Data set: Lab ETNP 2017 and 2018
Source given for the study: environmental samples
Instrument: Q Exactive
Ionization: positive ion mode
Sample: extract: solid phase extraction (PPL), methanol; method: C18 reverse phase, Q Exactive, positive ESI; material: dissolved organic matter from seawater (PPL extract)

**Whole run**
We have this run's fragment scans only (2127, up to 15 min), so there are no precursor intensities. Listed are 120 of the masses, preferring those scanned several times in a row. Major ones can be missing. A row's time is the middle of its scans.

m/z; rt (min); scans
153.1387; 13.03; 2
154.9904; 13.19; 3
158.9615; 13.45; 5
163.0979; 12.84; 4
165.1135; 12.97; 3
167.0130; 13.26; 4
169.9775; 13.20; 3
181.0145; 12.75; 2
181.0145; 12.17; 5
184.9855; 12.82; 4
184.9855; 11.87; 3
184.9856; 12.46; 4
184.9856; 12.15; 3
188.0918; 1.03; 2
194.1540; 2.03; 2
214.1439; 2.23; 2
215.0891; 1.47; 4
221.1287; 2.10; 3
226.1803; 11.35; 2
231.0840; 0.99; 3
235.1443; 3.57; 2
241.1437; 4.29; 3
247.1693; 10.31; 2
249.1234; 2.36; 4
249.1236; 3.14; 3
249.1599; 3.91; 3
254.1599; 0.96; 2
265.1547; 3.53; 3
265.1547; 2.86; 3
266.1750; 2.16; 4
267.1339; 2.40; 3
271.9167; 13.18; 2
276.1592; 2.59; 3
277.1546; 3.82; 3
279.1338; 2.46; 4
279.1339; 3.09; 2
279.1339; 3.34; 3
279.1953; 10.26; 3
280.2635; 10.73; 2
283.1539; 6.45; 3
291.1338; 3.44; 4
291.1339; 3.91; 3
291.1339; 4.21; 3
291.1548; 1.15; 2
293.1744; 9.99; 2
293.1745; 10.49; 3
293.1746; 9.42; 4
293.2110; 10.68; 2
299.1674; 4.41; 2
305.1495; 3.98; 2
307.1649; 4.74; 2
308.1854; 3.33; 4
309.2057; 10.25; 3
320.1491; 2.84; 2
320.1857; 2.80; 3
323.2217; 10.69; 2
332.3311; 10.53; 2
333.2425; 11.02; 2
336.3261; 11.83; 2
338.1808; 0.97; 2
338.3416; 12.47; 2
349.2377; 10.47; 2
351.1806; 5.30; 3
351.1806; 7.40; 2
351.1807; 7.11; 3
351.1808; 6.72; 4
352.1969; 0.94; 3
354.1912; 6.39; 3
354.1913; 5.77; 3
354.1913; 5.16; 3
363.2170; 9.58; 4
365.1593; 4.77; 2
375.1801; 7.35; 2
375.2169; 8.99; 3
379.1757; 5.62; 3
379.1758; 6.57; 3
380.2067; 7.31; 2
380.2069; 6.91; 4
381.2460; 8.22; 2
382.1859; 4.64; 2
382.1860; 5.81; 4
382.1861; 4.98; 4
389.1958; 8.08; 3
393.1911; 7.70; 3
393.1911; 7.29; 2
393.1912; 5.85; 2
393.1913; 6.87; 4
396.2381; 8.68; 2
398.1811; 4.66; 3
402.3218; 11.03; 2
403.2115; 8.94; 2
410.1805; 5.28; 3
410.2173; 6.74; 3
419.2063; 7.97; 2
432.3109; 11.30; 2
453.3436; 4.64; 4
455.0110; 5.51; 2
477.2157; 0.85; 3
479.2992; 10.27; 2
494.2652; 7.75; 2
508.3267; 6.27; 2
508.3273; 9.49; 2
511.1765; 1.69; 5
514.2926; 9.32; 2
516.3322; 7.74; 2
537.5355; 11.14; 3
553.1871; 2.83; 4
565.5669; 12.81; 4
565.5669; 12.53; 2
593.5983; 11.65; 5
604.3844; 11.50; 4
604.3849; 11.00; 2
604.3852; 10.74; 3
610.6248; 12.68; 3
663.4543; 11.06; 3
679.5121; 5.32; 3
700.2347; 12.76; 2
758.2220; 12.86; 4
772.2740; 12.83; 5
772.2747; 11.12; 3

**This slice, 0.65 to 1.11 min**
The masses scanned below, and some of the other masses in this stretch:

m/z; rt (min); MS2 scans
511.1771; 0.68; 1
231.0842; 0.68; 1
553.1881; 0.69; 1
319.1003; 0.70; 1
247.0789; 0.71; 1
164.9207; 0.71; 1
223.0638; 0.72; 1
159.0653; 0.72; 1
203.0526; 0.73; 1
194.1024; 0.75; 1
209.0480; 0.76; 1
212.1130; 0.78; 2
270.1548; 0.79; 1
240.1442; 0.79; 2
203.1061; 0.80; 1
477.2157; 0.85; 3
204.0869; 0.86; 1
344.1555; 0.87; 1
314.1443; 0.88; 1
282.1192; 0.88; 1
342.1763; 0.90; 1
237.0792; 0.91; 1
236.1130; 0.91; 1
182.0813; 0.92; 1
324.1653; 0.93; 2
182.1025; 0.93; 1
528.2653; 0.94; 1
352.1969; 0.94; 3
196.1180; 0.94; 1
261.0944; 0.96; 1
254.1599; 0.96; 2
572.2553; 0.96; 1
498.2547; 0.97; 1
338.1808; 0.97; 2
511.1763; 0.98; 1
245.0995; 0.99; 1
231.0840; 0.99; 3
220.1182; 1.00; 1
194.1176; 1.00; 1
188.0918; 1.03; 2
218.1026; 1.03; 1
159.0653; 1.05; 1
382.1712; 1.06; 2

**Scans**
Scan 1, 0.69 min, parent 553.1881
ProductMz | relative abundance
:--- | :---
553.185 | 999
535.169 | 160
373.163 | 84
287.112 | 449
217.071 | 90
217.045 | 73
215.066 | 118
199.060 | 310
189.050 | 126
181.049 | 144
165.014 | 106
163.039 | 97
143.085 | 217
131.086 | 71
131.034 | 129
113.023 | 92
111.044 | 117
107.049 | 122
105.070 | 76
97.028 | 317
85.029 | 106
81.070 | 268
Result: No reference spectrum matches. Candidate ion formulas, none certain: C21H33N2O15+ 0.61. If C21H33N2O15+: fragment formulas: 287.112 C13H19O7+, 217.071 C9H13O6+, 217.045 C7H9N2O6+, 215.066 C8H11N2O5+, 199.060 C9H11O5+, 189.050 C6H9N2O5+, 181.049 C9H9O4+, 165.014 C3H5N2O6+, 163.039 C9H7O3+, 143.085 C11H11+, 131.086 C10H11+, 131.034 C5H7O4+, 113.023 C5H5O3+, 111.044 C6H7O2+, 107.049 C7H7O+, 105.070 C8H9+, 97.028 C5H5O2+, 85.029 C4H5O2+, 81.070 C6H9+.

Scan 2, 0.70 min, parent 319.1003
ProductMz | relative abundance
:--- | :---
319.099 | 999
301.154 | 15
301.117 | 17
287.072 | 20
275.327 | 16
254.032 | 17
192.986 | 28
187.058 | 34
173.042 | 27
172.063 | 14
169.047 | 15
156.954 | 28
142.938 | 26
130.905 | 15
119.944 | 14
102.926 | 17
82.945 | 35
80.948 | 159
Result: Tentative composition C11H20NaO9+. A better scan would help confirm this.

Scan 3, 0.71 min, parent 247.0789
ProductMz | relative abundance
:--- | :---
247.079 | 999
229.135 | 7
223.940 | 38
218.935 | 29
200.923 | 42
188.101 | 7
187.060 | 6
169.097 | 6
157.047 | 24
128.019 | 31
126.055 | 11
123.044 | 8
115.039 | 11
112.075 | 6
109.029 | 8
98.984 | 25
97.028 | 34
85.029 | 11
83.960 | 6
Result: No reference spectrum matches. No formula scored well. Fragments with one fitting formula: 126.055 C6H8NO2+, 123.044 C7H7O2+, 109.029 C6H5O2+, 97.028 C5H5O2+, 85.029 C4H5O2+.

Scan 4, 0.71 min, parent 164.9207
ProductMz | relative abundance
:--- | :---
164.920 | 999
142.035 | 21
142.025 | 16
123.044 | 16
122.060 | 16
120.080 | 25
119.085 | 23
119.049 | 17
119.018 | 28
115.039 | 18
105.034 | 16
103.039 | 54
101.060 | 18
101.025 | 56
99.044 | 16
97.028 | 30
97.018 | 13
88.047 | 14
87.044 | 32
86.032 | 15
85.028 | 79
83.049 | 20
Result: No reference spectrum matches. No formula scored well.

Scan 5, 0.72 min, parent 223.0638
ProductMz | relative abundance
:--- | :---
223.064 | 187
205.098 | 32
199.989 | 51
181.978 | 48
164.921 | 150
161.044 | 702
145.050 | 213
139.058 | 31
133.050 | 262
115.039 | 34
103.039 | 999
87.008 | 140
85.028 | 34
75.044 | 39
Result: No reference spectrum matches. No formula scored well. Fragments with one fitting formula: 161.044 C6H9O5+, 145.050 C6H9O4+, 133.050 C5H9O4+, 103.039 C4H7O3+, 87.008 C3H3O3+.

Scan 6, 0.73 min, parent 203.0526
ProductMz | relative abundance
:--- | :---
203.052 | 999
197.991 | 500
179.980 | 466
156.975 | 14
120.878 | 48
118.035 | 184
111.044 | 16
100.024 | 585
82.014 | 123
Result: Tentative composition C6H12NaO6+. This spectrum alone may not be enough to confirm it. Much of the strong signal is not assigned to this ion.

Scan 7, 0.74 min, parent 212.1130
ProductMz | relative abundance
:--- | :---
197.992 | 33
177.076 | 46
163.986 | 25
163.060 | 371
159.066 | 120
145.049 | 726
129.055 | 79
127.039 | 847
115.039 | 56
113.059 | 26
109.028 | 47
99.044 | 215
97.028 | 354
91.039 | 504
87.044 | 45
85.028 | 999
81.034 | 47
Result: [M+NH4]+ of C7H14O6; a weak lead is Methyl beta-galactoside, COC1OC(CO)C(O)C(O)C1O or something close to it. Estimated probability 0.51. Likely class: Organooxygen compounds.
Peak assignments: 81.034 = C5H5O+; 85.028 = C4H5O2+; 87.044 = C4H7O2+; 91.039 = C3H7O3+; 97.028 = C5H5O2+; 99.044 = C5H7O2+; 109.028 = C6H5O2+; 115.039 = C5H7O3+; 127.039 = C6H7O3+; 129.055 = C6H9O3+; 145.049 = C6H9O4+; 159.066 = C7H11O4+; 163.060 = C6H11O5+; 177.076 = C7H13O5+

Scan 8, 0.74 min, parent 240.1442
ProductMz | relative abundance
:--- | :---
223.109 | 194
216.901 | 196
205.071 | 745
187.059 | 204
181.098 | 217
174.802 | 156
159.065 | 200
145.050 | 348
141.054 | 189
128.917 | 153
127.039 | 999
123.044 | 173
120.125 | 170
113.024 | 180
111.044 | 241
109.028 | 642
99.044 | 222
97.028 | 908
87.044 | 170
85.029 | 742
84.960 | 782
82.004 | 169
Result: Tentative composition C9H22NO6+. This spectrum alone may not be enough to confirm it. Estimated probability 0.73.
Chance of each structure for C9H18O6 [M+NH4]+: 2-(hydroxymethyl)-6-propan-2-yloxyoxane-3,4,5-triol, CC(C)OC1OC(CO)C(O)C(O)C1O (24%); 2-(hydroxymethyl)-6-propoxyoxane-3,4,5-triol, CCCOC1OC(CO)C(O)C(O)C1O (14%); not listed (62%)
Peak assignments: 82.004 = C4H2O2+•; 85.029 = C4H5O2+; 87.044 = C4H7O2+; 97.028 = C5H5O2+; 99.044 = C5H7O2+; 109.028 = C6H5O2+; 111.044 = C6H7O2+; 113.024 = C5H5O3+; 123.044 = C7H7O2+; 127.039 = C6H7O3+; 141.054 = C7H9O3+; 145.050 = C6H9O4+; 159.065 = C7H11O4+

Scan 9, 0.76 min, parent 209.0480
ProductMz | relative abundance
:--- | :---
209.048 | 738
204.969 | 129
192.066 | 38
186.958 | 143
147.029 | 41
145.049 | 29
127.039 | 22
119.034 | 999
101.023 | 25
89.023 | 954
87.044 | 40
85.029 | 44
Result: Tentative composition C7H13O5S+. Estimated probability 0.69.
Peak assignments: 85.029 = C4H5O2+; 89.023 = C3H5O3+; 119.034 = C4H7O4+; 147.029 = C5H7O5+; 209.048 = C7H13O5S+ precursor

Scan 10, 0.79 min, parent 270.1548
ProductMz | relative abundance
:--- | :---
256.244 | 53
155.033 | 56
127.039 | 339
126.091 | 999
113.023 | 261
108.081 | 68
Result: Tentative composition C10H24NO7+. Another ion of the same compound would help confirm this. Estimated probability 0.60.
Peak assignments: 108.081 = C7H10N+; 113.023 = C5H5O3+; 126.091 = C7H12NO+; 127.039 = C6H7O3+

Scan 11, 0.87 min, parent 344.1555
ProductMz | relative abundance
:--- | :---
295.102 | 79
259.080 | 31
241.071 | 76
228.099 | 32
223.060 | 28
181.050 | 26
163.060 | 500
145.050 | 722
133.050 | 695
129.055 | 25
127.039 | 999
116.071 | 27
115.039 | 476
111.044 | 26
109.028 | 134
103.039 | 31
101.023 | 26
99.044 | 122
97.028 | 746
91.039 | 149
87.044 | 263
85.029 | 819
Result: Ion C12H26NO10+, likely [M+NH4]+ of C12H22O10; structure open. Estimated probability 1.00. Likely class: Organooxygen compounds.
Peak assignments: 85.029 = C4H5O2+; 87.044 = C4H7O2+; 91.039 = C3H7O3+; 97.028 = C5H5O2+; 99.044 = C5H7O2+; 109.028 = C6H5O2+; 115.039 = C5H7O3+; 127.039 = C6H7O3+; 133.050 = C5H9O4+; 145.050 = C6H9O4+; 163.060 = C6H11O5+; 241.071 = C11H13O6+; 295.102 = C11H19O9+

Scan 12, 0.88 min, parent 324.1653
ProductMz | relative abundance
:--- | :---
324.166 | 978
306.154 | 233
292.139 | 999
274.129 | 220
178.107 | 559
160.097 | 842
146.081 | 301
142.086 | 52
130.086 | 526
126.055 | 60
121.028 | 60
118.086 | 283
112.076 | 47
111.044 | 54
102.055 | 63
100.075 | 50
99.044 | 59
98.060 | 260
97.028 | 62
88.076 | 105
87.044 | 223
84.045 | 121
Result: Ion formula C13H26NO8+; adduct and structure open. A better scan would help confirm this. Estimated probability 0.97.
Peak assignments: 84.045 = C4H6NO+; 87.044 = C4H7O2+; 88.076 = C4H10NO+; 97.028 = C5H5O2+; 98.060 = C5H8NO+; 99.044 = C5H7O2+; 100.075 = C5H10NO+; 102.055 = C4H8NO2+; 111.044 = C6H7O2+; 112.076 = C6H10NO+; 118.086 = C5H12NO2+; 121.028 = C7H5O2+; 126.055 = C6H8NO2+; 130.086 = C6H12NO2+; 142.086 = C7H12NO2+; 146.081 = C6H12NO3+; 160.097 = C7H14NO3+; 178.107 = C7H16NO4+; 274.129 = C12H20NO6+; 292.139 = C12H22NO7+; 306.154 = C13H24NO7+; 324.166 = C13H26NO8+ precursor

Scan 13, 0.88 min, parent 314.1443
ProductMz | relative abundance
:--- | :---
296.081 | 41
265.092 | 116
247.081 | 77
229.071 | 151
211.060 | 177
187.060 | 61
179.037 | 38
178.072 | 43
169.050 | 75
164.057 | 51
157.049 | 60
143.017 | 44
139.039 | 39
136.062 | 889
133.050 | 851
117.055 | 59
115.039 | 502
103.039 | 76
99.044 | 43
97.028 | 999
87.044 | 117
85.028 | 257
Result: Ion C11H24NO9+, likely [M+NH4]+ of C11H20O9; structure open. Estimated probability 0.96. Likely class: Organooxygen compounds.
Peak assignments: 85.028 = C4H5O2+; 87.044 = C4H7O2+; 97.028 = C5H5O2+; 99.044 = C5H7O2+; 103.039 = C4H7O3+; 115.039 = C5H7O3+; 117.055 = C5H9O3+; 133.050 = C5H9O4+; 157.049 = C7H9O4+; 169.050 = C8H9O4+; 187.060 = C8H11O5+; 211.060 = C10H11O5+; 229.071 = C10H13O6+; 247.081 = C10H15O7+; 265.092 = C10H17O8+

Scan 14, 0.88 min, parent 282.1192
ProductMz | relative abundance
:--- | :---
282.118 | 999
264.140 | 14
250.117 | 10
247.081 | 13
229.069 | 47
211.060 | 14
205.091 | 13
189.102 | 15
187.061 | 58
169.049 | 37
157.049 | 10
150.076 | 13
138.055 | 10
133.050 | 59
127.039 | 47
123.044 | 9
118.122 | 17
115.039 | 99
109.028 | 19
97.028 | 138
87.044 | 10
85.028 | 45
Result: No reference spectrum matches. No formula scored well. Fragments with one fitting formula: 150.076 C5H12NO4+, 133.050 C5H9O4+, 118.122 C6H16NO+, 115.039 C5H7O3+, 109.028 C6H5O2+, 87.044 C4H7O2+, 85.028 C4H5O2+.

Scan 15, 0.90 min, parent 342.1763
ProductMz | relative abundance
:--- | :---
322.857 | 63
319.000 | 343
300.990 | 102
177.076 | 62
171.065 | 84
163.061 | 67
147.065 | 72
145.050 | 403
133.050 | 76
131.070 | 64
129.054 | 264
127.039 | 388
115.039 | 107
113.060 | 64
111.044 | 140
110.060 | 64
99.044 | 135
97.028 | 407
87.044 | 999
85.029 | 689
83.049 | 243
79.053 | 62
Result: Ion C13H28NO9+, likely [M+NH4]+ of C13H24O9; structure open. Estimated probability 0.88.
Peak assignments: 79.053 = C6H7+; 83.049 = C5H7O+; 85.029 = C4H5O2+; 87.044 = C4H7O2+; 97.028 = C5H5O2+; 99.044 = C5H7O2+; 111.044 = C6H7O2+; 113.060 = C6H9O2+; 115.039 = C5H7O3+; 127.039 = C6H7O3+; 129.054 = C6H9O3+; 131.070 = C6H11O3+; 133.050 = C5H9O4+; 145.050 = C6H9O4+; 147.065 = C6H11O4+; 163.061 = C6H11O5+; 171.065 = C8H11O4+; 177.076 = C7H13O5+

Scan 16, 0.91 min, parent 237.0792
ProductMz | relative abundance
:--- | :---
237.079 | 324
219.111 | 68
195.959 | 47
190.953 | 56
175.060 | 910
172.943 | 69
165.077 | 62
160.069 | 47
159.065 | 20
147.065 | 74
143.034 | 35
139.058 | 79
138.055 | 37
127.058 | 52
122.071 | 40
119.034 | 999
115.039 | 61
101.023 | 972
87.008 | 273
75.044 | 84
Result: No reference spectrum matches. Candidate ion formulas, none certain: C9H17O5S+ 0.64. The first would be C9H16O5S as [M+H]+. If C9H17O5S+: fragments: 175.060 C7H11O5+, 147.065 C6H11O4+, 139.058 C8H11S+, 127.058 C7H11S+, 119.034 C4H7O4+, 115.039 C5H7O3+, 101.023 C4H5O3+, 87.008 C3H3O3+, 75.044 C3H7O2+.

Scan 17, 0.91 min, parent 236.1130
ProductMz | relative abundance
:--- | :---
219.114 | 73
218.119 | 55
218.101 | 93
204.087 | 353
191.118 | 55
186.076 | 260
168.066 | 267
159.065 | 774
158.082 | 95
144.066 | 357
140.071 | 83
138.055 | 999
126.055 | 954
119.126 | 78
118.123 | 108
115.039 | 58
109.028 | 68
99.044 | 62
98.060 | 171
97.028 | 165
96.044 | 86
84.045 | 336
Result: [M+H]+ of C9H17NO6; probably Methyl 2-acetamido-2-deoxy-glucopyranoside, COC1OC(CO)C(O)C(O)C1NC(C)=O or a near isomer. Estimated probability 0.76. Likely class: Organooxygen compounds.
Peak assignments: 84.045 = C4H6NO+; 96.044 = C5H6NO+; 97.028 = C5H5O2+; 98.060 = C5H8NO+; 99.044 = C5H7O2+; 109.028 = C6H5O2+; 115.039 = C5H7O3+; 118.123 = C6H16NO+; 126.055 = C6H8NO2+; 138.055 = C7H8NO2+; 140.071 = C7H10NO2+; 144.066 = C6H10NO3+; 158.082 = C7H12NO3+; 159.065 = C7H11O4+; 168.066 = C8H10NO3+; 186.076 = C8H12NO4+; 204.087 = C8H14NO5+

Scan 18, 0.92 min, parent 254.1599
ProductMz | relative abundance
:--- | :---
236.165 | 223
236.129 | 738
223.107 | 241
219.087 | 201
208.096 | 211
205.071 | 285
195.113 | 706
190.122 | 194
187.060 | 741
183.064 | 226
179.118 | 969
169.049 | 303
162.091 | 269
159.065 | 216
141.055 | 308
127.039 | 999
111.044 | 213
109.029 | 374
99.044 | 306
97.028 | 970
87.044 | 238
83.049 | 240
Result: Tentative composition C10H24NO6+. This spectrum alone may not be enough to confirm it.

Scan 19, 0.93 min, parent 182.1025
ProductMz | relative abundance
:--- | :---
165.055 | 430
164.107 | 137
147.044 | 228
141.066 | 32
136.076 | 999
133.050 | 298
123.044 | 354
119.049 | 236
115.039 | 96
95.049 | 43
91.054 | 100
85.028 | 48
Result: Ion C6H16NO5+, likely [M+NH4]+ of C6H12O5; structure open. Much of the strong signal is not assigned to this ion.

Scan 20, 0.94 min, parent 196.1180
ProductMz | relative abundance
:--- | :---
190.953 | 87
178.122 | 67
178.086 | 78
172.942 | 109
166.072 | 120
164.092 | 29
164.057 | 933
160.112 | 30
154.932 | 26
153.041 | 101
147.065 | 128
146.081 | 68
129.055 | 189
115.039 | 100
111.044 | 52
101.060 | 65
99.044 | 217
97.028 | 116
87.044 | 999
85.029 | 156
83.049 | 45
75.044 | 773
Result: Ion C7H18NO5+, likely [M+NH4]+ of C7H14O5; structure open. Estimated probability 0.89. Likely class: Organooxygen compounds.
Peak assignments: 75.044 = C3H7O2+; 83.049 = C5H7O+; 85.029 = C4H5O2+; 87.044 = C4H7O2+; 97.028 = C5H5O2+; 99.044 = C5H7O2+; 101.060 = C5H9O2+; 111.044 = C6H7O2+; 115.039 = C5H7O3+; 129.055 = C6H9O3+; 147.065 = C6H11O4+

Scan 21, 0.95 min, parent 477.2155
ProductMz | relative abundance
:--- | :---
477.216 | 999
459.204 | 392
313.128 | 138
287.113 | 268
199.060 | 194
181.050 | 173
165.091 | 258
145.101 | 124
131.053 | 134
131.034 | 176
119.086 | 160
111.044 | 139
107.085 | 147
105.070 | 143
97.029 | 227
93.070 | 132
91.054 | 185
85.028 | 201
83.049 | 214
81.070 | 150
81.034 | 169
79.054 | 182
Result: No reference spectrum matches. Candidate ion formulas, none certain: C22H37O9S+ 0.34. Mass differences fit H2O to 459.204. Fragments with one fitting formula: 165.091 C10H13O2+, 131.034 C5H7O4+, 119.086 C9H11+, 111.044 C6H7O2+, 107.085 C8H11+, 105.070 C8H9+, 97.029 C5H5O2+, 93.070 C7H9+, 91.054 C7H7+, 85.028 C4H5O2+, 83.049 C5H7O+, 81.070 C6H9+, 81.034 C5H5O+, 79.054 C6H7+.

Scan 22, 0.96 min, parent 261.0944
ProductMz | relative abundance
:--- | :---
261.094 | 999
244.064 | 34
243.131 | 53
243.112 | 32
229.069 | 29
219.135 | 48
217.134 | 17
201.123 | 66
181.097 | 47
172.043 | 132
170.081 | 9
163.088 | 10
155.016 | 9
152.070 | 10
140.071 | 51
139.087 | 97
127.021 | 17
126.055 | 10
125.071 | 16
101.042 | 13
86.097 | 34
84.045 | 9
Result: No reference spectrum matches. No formula scored well. Mass differences fit CH4O to 229.069. Fragments with one fitting formula: 170.081 C8H12NO3+, 140.071 C7H10NO2+, 139.087 C7H11N2O+, 126.055 C6H8NO2+, 125.071 C6H9N2O+, 86.097 C5H12N+.

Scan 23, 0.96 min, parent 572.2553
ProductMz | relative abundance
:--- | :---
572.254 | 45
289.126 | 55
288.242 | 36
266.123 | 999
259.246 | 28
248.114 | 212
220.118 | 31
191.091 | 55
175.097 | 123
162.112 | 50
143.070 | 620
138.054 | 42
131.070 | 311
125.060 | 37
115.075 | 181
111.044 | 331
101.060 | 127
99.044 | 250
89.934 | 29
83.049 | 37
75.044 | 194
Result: Tentative composition C23H42NO15+. Estimated probability 0.67.
Peak assignments: 75.044 = C3H7O2+; 99.044 = C5H7O2+; 101.060 = C5H9O2+; 111.044 = C6H7O2+; 115.075 = C6H11O2+; 131.070 = C6H11O3+; 138.054 = C7H8NO2+; 143.070 = C7H11O3+; 162.112 = C7H16NO3+; 175.097 = C8H15O4+; 191.091 = C8H15O5+; 248.114 = C10H18NO6+; 266.123 = C10H20NO7+; 572.254 = C23H42NO15+ precursor

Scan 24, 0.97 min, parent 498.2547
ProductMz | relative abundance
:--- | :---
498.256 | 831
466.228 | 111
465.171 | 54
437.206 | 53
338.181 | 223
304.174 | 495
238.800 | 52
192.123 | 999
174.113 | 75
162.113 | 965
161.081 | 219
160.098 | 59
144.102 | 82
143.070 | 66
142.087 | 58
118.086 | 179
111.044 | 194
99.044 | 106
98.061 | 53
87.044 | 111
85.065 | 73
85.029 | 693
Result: Ion C21H40NO12+, likely [M+H]+ of C21H39NO12; structure open. Estimated probability 0.89. Likely class: Organooxygen compounds.
Peak assignments: 85.029 = C4H5O2+; 85.065 = C5H9O+; 87.044 = C4H7O2+; 98.061 = C5H8NO+; 99.044 = C5H7O2+; 111.044 = C6H7O2+; 118.086 = C5H12NO2+; 142.087 = C7H12NO2+; 143.070 = C7H11O3+; 144.102 = C7H14NO2+; 160.098 = C7H14NO3+; 161.081 = C7H13O4+; 162.113 = C7H16NO3+; 174.113 = C8H16NO3+; 192.123 = C8H18NO4+; 338.181 = C14H28NO8+; 466.228 = C20H36NO11+; 498.256 = C21H40NO12+ precursor

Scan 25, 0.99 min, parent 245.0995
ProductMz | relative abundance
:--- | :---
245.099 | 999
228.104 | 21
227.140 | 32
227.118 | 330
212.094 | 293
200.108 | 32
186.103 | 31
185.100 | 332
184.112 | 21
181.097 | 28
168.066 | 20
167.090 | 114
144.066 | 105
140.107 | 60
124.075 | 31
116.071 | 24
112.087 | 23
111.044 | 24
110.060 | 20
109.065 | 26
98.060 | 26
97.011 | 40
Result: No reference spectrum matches. No formula scored well. Fragments with one fitting formula: 168.066 C8H10NO3+, 140.107 C8H14NO+, 124.075 C7H10NO+, 116.071 C5H10NO2+, 112.087 C5H10N3+, 110.060 C6H8NO+, 109.065 C7H9O+, 98.060 C5H8NO+.

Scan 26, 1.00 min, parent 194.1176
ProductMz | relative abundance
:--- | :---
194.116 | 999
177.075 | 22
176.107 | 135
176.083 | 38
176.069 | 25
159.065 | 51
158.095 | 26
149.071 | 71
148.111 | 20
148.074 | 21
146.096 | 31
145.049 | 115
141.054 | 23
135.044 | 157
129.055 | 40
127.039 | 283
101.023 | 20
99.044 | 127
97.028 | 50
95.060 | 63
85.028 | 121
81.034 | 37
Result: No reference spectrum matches. No formula scored well. Mass differences fit H2O to 176.107, C3H9N to 135.044. Fragments with one fitting formula: 146.096 C10H12N+, 99.044 C5H7O2+, 97.028 C5H5O2+, 85.028 C4H5O2+, 81.034 C5H5O+.

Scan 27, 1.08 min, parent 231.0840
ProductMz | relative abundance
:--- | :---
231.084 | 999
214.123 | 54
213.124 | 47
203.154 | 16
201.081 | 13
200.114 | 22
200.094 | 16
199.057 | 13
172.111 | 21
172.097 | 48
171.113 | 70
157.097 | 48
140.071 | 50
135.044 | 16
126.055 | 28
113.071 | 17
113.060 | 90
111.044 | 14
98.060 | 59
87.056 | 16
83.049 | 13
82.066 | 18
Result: Ion formula C8H16NaO6+; adduct and structure open. A better scan would help confirm this.

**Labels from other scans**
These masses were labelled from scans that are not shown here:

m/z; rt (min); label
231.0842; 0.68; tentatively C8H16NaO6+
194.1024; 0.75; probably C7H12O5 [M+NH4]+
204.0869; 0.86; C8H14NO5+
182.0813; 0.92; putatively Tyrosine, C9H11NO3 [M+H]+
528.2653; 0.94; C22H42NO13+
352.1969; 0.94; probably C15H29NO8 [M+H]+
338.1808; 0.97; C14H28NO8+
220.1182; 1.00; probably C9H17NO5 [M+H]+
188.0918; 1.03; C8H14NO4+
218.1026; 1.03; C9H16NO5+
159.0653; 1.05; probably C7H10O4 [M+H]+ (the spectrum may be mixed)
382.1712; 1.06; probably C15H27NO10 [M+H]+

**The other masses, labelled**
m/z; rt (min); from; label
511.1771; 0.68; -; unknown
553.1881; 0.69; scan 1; unknown
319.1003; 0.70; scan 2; tentatively C11H20NaO9+
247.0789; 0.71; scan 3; unknown
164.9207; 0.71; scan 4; unknown
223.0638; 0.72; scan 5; unknown
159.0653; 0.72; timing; probably [M+H-2H2O]+ of the molecule that gives 212.1130 (tentatively Methyl beta-galactoside or an isomer)
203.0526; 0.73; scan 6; tentatively C6H12NaO6+ (the spectrum may be mixed)
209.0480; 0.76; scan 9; tentatively C7H13O5S+
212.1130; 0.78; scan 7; tentatively Methyl beta-galactoside or an isomer, C7H14O6 [M+NH4]+
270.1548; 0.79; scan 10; tentatively C10H24NO7+
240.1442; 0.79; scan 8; tentatively C9H22NO6+
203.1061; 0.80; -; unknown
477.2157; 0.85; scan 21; unknown
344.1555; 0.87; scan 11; probably C12H22O10 [M+NH4]+
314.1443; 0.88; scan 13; probably C11H20O9 [M+NH4]+
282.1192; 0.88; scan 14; unknown
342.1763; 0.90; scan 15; probably C13H24O9 [M+NH4]+
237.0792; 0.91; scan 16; unknown
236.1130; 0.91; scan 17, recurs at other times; likely Methyl 2-acetamido-2-deoxy-glucopyranoside or an isomer, C9H17NO6 [M+H]+ (perhaps background, or a peak's tail)
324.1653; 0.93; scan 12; probably C13H26NO8+
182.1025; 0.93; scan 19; probably C6H12O5 [M+NH4]+ (the spectrum may be mixed)
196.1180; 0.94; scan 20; probably C7H14O5 [M+NH4]+
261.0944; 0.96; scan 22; unknown
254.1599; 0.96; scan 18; tentatively C10H24NO6+
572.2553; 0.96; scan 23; tentatively C23H42NO15+
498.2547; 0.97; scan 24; probably C21H39NO12 [M+H]+
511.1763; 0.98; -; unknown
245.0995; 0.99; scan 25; unknown
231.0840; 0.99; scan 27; probably C8H16NaO6+
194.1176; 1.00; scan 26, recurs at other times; unknown (perhaps background, or a peak's tail)

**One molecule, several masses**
- At 0.78 min, 2 masses probably come from one molecule, tentatively Methyl beta-galactoside or an isomer (C7H14O6): 212.1130 [M+NH4]+ and 159.0653 [M+H-2H2O]+.